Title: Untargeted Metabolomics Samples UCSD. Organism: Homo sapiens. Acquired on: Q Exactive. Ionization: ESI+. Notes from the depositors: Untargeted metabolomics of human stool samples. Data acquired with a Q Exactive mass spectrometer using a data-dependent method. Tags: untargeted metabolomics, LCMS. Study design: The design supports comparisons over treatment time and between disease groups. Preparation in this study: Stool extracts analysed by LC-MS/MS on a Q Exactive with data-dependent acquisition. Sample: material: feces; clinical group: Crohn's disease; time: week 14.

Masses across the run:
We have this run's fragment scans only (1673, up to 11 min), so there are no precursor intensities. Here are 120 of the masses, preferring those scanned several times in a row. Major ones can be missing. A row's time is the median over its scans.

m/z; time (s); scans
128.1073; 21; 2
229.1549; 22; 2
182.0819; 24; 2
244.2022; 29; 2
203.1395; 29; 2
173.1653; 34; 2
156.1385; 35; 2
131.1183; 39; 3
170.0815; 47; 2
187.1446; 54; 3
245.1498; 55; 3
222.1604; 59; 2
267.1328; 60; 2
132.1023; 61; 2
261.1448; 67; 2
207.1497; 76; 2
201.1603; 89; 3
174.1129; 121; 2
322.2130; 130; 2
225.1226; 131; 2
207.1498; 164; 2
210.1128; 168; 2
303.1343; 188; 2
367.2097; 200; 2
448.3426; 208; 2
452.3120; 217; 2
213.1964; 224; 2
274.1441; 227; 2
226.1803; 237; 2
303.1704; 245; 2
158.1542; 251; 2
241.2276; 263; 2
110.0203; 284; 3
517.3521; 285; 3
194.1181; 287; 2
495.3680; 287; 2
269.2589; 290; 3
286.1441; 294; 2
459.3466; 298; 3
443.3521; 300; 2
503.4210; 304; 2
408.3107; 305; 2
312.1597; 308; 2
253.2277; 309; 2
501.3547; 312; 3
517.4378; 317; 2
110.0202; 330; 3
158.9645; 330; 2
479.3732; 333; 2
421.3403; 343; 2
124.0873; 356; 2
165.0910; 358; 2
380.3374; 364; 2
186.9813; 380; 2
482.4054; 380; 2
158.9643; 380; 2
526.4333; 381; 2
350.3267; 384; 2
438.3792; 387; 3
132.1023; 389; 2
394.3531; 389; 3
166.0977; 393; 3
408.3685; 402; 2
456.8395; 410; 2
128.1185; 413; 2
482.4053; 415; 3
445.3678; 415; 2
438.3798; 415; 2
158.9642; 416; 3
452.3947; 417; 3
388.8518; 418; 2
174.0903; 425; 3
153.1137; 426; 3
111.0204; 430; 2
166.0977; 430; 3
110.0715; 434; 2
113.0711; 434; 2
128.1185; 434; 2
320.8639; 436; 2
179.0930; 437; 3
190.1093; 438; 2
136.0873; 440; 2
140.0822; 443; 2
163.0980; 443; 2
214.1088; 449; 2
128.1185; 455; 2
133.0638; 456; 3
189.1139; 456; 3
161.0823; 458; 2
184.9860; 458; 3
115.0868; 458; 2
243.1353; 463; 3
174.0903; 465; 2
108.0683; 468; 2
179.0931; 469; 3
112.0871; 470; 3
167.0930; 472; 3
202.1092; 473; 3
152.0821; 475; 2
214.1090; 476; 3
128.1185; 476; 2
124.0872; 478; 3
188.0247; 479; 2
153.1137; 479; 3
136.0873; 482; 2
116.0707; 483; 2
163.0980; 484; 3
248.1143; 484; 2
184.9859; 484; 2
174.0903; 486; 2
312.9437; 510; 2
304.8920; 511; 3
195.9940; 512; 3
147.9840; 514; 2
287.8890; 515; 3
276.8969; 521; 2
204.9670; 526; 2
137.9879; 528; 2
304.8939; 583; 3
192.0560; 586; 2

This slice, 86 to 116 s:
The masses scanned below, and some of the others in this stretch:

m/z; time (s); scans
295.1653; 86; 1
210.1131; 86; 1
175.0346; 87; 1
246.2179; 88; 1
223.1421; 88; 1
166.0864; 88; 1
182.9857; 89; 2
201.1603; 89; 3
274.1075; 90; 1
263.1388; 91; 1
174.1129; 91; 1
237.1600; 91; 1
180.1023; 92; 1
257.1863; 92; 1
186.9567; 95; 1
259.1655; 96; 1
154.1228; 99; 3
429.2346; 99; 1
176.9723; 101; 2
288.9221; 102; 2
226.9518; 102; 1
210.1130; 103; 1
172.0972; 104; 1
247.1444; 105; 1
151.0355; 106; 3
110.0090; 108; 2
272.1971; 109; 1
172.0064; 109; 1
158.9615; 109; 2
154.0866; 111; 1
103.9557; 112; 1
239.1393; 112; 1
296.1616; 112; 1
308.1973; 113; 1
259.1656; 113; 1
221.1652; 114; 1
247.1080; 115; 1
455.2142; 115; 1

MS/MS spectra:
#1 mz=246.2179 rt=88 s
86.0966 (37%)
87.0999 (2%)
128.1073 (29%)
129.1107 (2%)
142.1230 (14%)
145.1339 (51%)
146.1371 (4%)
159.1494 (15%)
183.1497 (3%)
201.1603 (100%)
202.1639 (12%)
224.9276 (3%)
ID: Ion formula C12H28N3O2+; adduct and structure open. (p = 1.00).
Peak formulas, by exact mass:
- m/z 201.1603 C10H21N2O2+ (C2H7N lost)
- m/z 159.1494 C8H19N2O+ (C4H9NO lost)
- m/z 145.1339 C7H17N2O+ (C5H11NO lost)
- m/z 142.1230 C8H16NO+ (C4H12N2O lost)
- m/z 128.1073 C7H14NO+ (C5H14N2O lost)
- m/z 86.0966 C5H12N+ (C7H16N2O2 lost)

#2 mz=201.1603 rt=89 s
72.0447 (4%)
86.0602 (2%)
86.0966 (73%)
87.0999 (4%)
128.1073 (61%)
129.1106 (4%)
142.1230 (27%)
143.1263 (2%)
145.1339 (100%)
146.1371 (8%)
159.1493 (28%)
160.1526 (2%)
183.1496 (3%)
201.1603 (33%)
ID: [M+H]+ of C10H20N2O2; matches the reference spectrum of CCC(=O)NCCCCCNC(C)=O.
Peak formulas, by exact mass:
- m/z 201.1603 C10H21N2O2+ (precursor)
- m/z 183.1496 C10H19N2O+ (H2O lost)
- m/z 159.1493 C8H19N2O+ (C2H2O lost)
- m/z 145.1339 C7H17N2O+ (*NCCCCCNC(C)=O)
- m/z 142.1230 C8H16NO+ (*CCCCCNC(=O)CC)
- m/z 128.1073 C7H14NO+ (C3H7NO lost)
- m/z 86.0966 C5H12N+ (C5H9NO2 lost)
- m/z 86.0602 C4H8NO+ (C6H13NO lost)
- m/z 72.0447 C3H6NO+ (C7H15NO lost)

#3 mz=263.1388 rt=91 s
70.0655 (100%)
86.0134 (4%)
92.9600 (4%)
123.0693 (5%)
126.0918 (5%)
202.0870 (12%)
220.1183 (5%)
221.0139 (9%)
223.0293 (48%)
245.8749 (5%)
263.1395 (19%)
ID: [M+H]+ of C14H18N2O3; probably Prolylyphenylalanine, O=C(O)C(Cc1ccccc1)NC(=O)C1CCCN1 or a near isomer. (p = 0.72).
Peak formulas, by exact mass:
- m/z 263.1395 C14H19N2O3+ (precursor)
- m/z 202.0870 C12H12NO2+ (C2H7NO lost)
- m/z 126.0918 C7H12NO+ (C7H7NO2 lost)
- m/z 70.0655 C4H8N+ (C10H11NO3 lost)

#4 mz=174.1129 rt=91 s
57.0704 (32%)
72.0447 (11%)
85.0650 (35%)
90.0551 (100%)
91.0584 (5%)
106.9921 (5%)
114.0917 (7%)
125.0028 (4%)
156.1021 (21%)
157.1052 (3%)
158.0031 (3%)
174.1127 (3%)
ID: Ion C8H16NO3+, likely [M+H]+ of C8H15NO3; structure open. (p = 0.99). Class: Carboxylic acids and derivatives.
Peak formulas, by exact mass:
- m/z 174.1127 C8H16NO3+ (precursor)
- m/z 156.1021 C8H14NO2+ (H2O lost)
- m/z 114.0917 C6H12NO+ (C2H4O2 lost)
- m/z 90.0551 C3H8NO2+ (C5H8O lost)
- m/z 85.0650 C5H9O+ (C3H7NO2 lost)
- m/z 72.0447 C3H6NO+ (C5H10O2 lost)
- m/z 57.0704 C4H9+ (C4H7NO3 lost)

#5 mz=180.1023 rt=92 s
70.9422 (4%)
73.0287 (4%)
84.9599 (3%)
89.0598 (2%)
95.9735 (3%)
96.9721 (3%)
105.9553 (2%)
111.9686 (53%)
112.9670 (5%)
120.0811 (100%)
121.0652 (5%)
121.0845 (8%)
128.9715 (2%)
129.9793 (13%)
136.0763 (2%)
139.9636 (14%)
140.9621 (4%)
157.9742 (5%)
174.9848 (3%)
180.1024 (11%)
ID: C10H13NO2, seen as [M+H]+; assigned to Methyl l-phenylalaninate, COC(=O)C(N)Cc1ccccc1. (p = 0.98). Class: Carboxylic acids and derivatives.
Peak formulas, by exact mass:
- m/z 180.1024 C10H14NO2+ (precursor)
- m/z 121.0652 C8H9O+ (C2H5NO lost)
- m/z 120.0811 C8H10N+ phenylalanine immonium
- m/z 73.0287 C3H5O2+ (C7H9N lost)
Possible structures for C10H13NO2 [M+H]+ (probability):
- Methyl l-phenylalaninate, COC(=O)C(N)Cc1ccccc1 (0.98)
- none of these (0.02)

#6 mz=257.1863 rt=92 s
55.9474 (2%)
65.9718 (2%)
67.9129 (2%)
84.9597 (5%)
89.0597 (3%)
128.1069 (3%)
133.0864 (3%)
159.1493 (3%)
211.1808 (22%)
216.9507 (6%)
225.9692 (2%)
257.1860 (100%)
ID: Ion formula C13H25N2O3+; adduct and structure open. (p = 0.95).
Peak formulas, by exact mass:
- m/z 257.1860 C13H25N2O3+ (precursor)
- m/z 211.1808 C12H23N2O+ (CH2O2 lost)
- m/z 159.1493 C8H19N2O+ (C5H6O2 lost)
- m/z 128.1069 C7H14NO+ (C6H11NO2 lost)

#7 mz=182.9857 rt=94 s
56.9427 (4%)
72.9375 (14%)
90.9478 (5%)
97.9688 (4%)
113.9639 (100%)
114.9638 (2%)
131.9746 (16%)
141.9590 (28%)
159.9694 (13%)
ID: Reads as inorganic or metal-containing ion. (p = 0.80)

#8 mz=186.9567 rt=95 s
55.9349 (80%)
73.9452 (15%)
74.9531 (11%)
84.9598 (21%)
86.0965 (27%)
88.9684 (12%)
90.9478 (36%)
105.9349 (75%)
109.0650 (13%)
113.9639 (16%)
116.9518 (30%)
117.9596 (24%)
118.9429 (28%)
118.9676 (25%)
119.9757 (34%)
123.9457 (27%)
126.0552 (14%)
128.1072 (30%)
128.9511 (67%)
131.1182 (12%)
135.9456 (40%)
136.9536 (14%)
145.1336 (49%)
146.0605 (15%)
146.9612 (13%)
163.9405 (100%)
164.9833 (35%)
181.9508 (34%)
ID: Reads as inorganic or metal-containing ion. (p = 0.80)

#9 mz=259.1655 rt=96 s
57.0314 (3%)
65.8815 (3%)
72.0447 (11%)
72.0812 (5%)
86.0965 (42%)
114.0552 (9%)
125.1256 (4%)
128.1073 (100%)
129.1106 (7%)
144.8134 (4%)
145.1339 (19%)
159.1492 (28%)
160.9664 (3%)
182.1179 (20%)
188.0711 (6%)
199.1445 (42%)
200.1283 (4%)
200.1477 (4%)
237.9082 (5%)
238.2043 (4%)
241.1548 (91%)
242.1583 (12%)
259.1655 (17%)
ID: Ion C12H23N2O4+, likely [M+H]+ of C12H22N2O4; structure open. (p = 0.99).
Peak formulas, by exact mass:
- m/z 259.1655 C12H23N2O4+ (precursor)
- m/z 241.1548 C12H21N2O3+ (H2O lost)
- m/z 200.1283 C10H18NO3+ (C2H5NO lost)
- m/z 199.1445 C10H19N2O2+ (C2H4O2 lost)
- m/z 182.1179 C10H16NO2+ (C2H7NO2 lost)
- m/z 159.1492 C8H19N2O+ (C4H4O3 lost)
- m/z 145.1339 C7H17N2O+ (C5H6O3 lost)
- m/z 128.1073 C7H14NO+ (C5H9NO3 lost)
- m/z 114.0552 C5H8NO2+ (C7H15NO2 lost)
- m/z 86.0965 C5H12N+ (C7H11NO4 lost)
- m/z 72.0812 C4H10N+ (C8H13NO4 lost)
- m/z 72.0447 C3H6NO+ (C9H17NO3 lost)
Possible structures for C12H22N2O4 [M+H]+ (probability):
- CC(=O)NCCCCCNC(=O)CCCC(=O)O (in silico) (0.21)
- none of these (0.79)

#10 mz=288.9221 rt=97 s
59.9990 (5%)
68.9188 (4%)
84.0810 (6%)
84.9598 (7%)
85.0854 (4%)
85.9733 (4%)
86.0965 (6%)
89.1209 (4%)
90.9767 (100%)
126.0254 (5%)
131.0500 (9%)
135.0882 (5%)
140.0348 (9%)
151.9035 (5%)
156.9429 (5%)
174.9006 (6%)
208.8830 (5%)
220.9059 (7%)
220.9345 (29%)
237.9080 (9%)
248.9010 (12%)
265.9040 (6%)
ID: Reads as inorganic or metal-containing ion. (p = 0.80)

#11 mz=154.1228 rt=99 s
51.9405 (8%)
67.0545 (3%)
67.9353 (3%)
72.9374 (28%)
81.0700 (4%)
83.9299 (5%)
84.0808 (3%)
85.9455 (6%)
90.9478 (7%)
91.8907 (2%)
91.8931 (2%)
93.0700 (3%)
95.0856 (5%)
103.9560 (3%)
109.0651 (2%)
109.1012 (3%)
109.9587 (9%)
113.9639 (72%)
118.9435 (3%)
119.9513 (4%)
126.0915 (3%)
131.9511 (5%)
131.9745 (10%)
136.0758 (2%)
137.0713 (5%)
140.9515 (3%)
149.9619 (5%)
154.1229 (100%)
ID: Reads as inorganic or metal-containing ion. (p = 0.80)

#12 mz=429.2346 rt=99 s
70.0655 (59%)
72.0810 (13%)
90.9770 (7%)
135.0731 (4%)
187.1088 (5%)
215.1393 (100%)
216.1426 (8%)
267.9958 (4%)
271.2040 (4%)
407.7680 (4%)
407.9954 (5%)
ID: Ion C19H33N4O7+, likely [M+H]+ of C19H32N4O7; structure open. (p = 0.98).
Peak formulas, by exact mass:
- m/z 215.1393 C10H19N2O3+
- m/z 187.1088 C8H15N2O3+
- m/z 72.0810 C4H10N+
- m/z 70.0655 C4H8N+
Possible structures for C19H32N4O7 [M+H]+ (probability):
- CC(C)C(N)C(=O)NC(CC(=O)O)C(=O)N1CCCC1C(=O)NC(C(=O)O)C(C)C (in silico) (0.22)
- none of these (0.78)

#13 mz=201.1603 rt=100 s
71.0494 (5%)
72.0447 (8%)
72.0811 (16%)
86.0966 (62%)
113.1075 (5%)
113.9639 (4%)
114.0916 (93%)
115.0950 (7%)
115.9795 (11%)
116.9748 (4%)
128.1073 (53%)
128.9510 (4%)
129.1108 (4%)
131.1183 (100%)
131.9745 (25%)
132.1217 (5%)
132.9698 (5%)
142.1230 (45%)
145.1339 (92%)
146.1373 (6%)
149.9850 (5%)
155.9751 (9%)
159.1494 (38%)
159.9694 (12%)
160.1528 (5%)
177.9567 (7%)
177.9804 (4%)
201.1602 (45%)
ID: Ion C10H21N2O2+, likely [M+H]+ of C10H20N2O2; structure open. (p = 0.98).
Peak formulas, by exact mass:
- m/z 201.1602 C10H21N2O2+ (precursor)
- m/z 159.1494 C8H19N2O+ (C2H2O lost)
- m/z 145.1339 C7H17N2O+ (C3H4O lost)
- m/z 142.1230 C8H16NO+ (C2H5NO lost)
- m/z 131.1183 C6H15N2O+ (C4H6O lost)
- m/z 128.1073 C7H14NO+ (C3H7NO lost)
- m/z 114.0916 C6H12NO+ (C4H9NO lost)
- m/z 113.1075 C6H13N2+ (C4H8O2 lost)
- m/z 86.0966 C5H12N+ (C5H9NO2 lost)
- m/z 72.0811 C4H10N+ (C6H11NO2 lost)
- m/z 72.0447 C3H6NO+ (C7H15NO lost)
- m/z 71.0494 C4H7O+ (C6H14N2O lost)

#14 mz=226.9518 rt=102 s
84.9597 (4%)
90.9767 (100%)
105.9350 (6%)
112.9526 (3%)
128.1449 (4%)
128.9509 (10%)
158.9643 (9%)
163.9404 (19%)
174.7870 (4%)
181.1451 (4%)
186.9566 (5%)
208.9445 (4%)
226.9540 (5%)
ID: Reads as salt cluster ion. (p = 0.80)

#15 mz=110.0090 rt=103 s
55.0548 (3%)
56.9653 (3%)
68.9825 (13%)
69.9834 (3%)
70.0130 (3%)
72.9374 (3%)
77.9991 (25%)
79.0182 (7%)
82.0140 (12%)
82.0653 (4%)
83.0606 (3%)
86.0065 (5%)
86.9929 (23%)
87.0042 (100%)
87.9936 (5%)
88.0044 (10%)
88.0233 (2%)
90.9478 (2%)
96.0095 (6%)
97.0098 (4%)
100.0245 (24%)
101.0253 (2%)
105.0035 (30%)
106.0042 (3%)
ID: Probably not a sample metabolite as such: magnesium adduct ion, MgC3H4NO2+. (p = 0.94)

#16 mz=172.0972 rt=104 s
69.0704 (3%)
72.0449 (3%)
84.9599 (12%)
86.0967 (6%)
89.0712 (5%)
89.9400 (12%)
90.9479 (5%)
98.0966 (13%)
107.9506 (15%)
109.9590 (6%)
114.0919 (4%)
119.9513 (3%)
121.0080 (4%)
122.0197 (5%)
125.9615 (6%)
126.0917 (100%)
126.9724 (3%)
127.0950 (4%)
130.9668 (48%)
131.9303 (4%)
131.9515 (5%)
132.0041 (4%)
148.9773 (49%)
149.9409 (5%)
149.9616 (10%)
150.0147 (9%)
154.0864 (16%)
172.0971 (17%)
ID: Ion C8H14NO3+, likely [M+H]+ of C8H13NO3; structure open. Some main peaks are unassigned, so the spectrum may be mixed.

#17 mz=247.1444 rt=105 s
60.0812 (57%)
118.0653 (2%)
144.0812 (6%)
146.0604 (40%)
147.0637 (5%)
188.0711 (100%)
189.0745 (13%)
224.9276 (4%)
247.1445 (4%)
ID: Neutral formula C14H18N2O2 ([M+H]+); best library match Hypaphorine, SMILES C[N+](C)(C)C(Cc1c[nH]c2ccccc12)C(=O)[O-].
Peak formulas, by exact mass:
- m/z 247.1445 C14H19N2O2+ (precursor)
- m/z 188.0711 C11H10NO2+ (C3H9N lost)
- m/z 146.0604 C9H8NO+ (C5H11NO lost)
- m/z 144.0812 C10H10N+ (C4H9NO2 lost)
- m/z 118.0653 C8H8N+ (*c1c[nH]c2ccccc12)
- m/z 60.0812 C3H10N+ protonated trimethylamine

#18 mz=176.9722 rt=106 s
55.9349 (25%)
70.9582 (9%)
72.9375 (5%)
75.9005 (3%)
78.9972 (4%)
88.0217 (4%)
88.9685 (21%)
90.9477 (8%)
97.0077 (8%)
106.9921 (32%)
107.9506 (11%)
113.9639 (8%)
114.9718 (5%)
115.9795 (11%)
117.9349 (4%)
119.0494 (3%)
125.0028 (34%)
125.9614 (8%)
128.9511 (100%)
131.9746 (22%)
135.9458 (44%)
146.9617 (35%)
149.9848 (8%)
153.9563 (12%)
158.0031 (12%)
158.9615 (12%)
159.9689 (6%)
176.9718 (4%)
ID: Reads as inorganic or metal-containing ion. (p = 0.80)

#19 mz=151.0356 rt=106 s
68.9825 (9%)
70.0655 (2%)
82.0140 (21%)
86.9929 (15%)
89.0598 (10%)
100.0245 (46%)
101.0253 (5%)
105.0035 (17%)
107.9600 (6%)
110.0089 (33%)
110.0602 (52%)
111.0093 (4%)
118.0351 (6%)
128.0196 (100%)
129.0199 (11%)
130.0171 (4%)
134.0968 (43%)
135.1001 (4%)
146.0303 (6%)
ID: Probably not a sample metabolite as such: magnesium adduct ion, MgC5H7N2O2+. This scan alone may not settle the call. (p = 0.77)

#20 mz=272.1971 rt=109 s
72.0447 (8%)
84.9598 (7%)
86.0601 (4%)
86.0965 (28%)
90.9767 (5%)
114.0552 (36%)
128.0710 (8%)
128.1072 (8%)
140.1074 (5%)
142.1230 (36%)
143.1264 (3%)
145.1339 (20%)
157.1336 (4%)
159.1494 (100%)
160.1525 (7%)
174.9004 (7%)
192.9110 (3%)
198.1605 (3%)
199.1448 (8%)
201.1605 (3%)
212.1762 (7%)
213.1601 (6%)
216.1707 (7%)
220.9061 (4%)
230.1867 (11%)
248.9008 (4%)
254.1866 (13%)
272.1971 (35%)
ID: Ion C13H26N3O3+, likely [M+H]+ of C13H25N3O3; structure open. (p = 0.99).
Peak formulas, by exact mass:
- m/z 272.1971 C13H26N3O3+ (precursor)
- m/z 254.1866 C13H24N3O2+ (H2O lost)
- m/z 230.1867 C11H24N3O2+ (C2H2O lost)
- m/z 216.1707 C10H22N3O2+ (C3H4O lost)
- m/z 213.1601 C11H21N2O2+ (C2H5NO lost)
- m/z 212.1762 C11H22N3O+ (C2H4O2 lost)
- m/z 199.1448 C10H19N2O2+ (C3H7NO lost)
- m/z 159.1494 C8H19N2O+ (C5H7NO2 lost)
- m/z 157.1336 C8H17N2O+ (C5H9NO2 lost)
- m/z 145.1339 C7H17N2O+ (C6H9NO2 lost)
- m/z 142.1230 C8H16NO+ (C5H10N2O2 lost)
- m/z 140.1074 C8H14NO+ (C5H12N2O2 lost)
- m/z 128.1072 C7H14NO+ (C6H12N2O2 lost)
- m/z 128.0710 C6H10NO2+ (C7H16N2O lost)
- m/z 114.0552 C5H8NO2+ (C8H18N2O lost)
- m/z 86.0965 C5H12N+ (C8H14N2O3 lost)
- m/z 86.0601 C4H8NO+ (C9H18N2O2 lost)
- m/z 72.0447 C3H6NO+
Possible structures for C13H25N3O3 [M+H]+ (probability):
- CCC(=O)NCCCCCNC(=O)CCNC(C)=O (in silico) (0.22)
- none of these (0.78)

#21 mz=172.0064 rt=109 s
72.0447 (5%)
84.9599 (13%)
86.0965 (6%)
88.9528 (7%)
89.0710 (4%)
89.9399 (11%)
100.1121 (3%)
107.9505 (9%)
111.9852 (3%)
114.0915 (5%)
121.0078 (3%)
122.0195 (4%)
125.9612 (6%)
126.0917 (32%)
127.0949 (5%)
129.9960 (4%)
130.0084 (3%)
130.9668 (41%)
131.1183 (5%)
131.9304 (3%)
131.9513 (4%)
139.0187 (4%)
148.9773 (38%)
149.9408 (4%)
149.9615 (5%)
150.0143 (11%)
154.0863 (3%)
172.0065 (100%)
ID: Ion formula probably C6H6NO3S+. The call may need more than this one scan.

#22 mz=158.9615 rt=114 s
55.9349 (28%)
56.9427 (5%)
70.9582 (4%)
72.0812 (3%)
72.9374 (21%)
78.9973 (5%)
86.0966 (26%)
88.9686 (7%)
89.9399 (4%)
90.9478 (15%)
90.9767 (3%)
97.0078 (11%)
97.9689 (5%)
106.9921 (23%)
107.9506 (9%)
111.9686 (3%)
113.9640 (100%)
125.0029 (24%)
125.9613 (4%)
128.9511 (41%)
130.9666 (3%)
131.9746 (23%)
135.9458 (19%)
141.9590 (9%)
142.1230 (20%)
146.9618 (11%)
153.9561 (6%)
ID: Reads as salt cluster ion. (p = 0.80)

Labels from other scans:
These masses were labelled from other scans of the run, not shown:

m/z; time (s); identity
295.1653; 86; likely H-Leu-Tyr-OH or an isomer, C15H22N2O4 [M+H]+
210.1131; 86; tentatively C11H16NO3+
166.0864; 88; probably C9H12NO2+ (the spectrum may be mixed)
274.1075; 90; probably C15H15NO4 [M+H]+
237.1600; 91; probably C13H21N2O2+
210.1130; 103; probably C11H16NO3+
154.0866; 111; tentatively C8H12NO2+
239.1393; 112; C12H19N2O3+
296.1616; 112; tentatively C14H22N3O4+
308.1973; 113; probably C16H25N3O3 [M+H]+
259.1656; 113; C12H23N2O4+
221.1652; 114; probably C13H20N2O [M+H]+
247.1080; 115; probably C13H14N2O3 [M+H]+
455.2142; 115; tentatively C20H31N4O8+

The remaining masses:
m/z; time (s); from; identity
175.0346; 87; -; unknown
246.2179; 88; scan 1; C12H28N3O2+
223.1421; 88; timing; probably [M+Na]+ of the molecule that gives 201.1603 (putatively CCC(=O)NCCCCCNC(C)=O)
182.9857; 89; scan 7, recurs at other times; probably an inorganic or metal-containing ion (perhaps background, or a peak's tail)
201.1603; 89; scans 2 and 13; putatively CCC(=O)NCCCCCNC(C)=O, C10H20N2O2 [M+H]+
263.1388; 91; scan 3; likely Prolylyphenylalanine or an isomer, C14H18N2O3 [M+H]+
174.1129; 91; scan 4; probably C8H15NO3 [M+H]+
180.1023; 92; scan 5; Methyl l-phenylalaninate, C10H13NO2 [M+H]+
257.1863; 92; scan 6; C13H25N2O3+
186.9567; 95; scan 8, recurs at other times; probably an inorganic or metal-containing ion (perhaps background, or a peak's tail)
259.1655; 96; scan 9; probably C12H22N2O4 [M+H]+
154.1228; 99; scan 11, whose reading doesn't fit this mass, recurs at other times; unknown (perhaps background, or a peak's tail)
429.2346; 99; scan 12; probably C19H32N4O7 [M+H]+
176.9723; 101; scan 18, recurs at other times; probably an inorganic or metal-containing ion (perhaps background, or a peak's tail)
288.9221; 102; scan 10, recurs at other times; probably an inorganic or metal-containing ion (perhaps background, or a peak's tail)
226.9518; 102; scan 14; probably a salt cluster ion
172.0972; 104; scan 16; probably C8H13NO3 [M+H]+ (the spectrum may be mixed)
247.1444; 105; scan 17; putatively Hypaphorine, C14H18N2O2 [M+H]+
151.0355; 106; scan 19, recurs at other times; probably a magnesium adduct ion (perhaps background, or a peak's tail)
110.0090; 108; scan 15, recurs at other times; probably a magnesium adduct ion (perhaps background, or a peak's tail)
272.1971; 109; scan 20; probably C13H25N3O3 [M+H]+
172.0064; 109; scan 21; tentatively C6H6NO3S+
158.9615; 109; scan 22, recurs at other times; probably a salt cluster ion (perhaps background, or a peak's tail)
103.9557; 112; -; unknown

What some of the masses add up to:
- At 89 s, 2 masses probably come from one molecule, putatively CCC(=O)NCCCCCNC(C)=O (C10H20N2O2): 201.1603 [M+H]+ and 223.1421 [M+Na]+.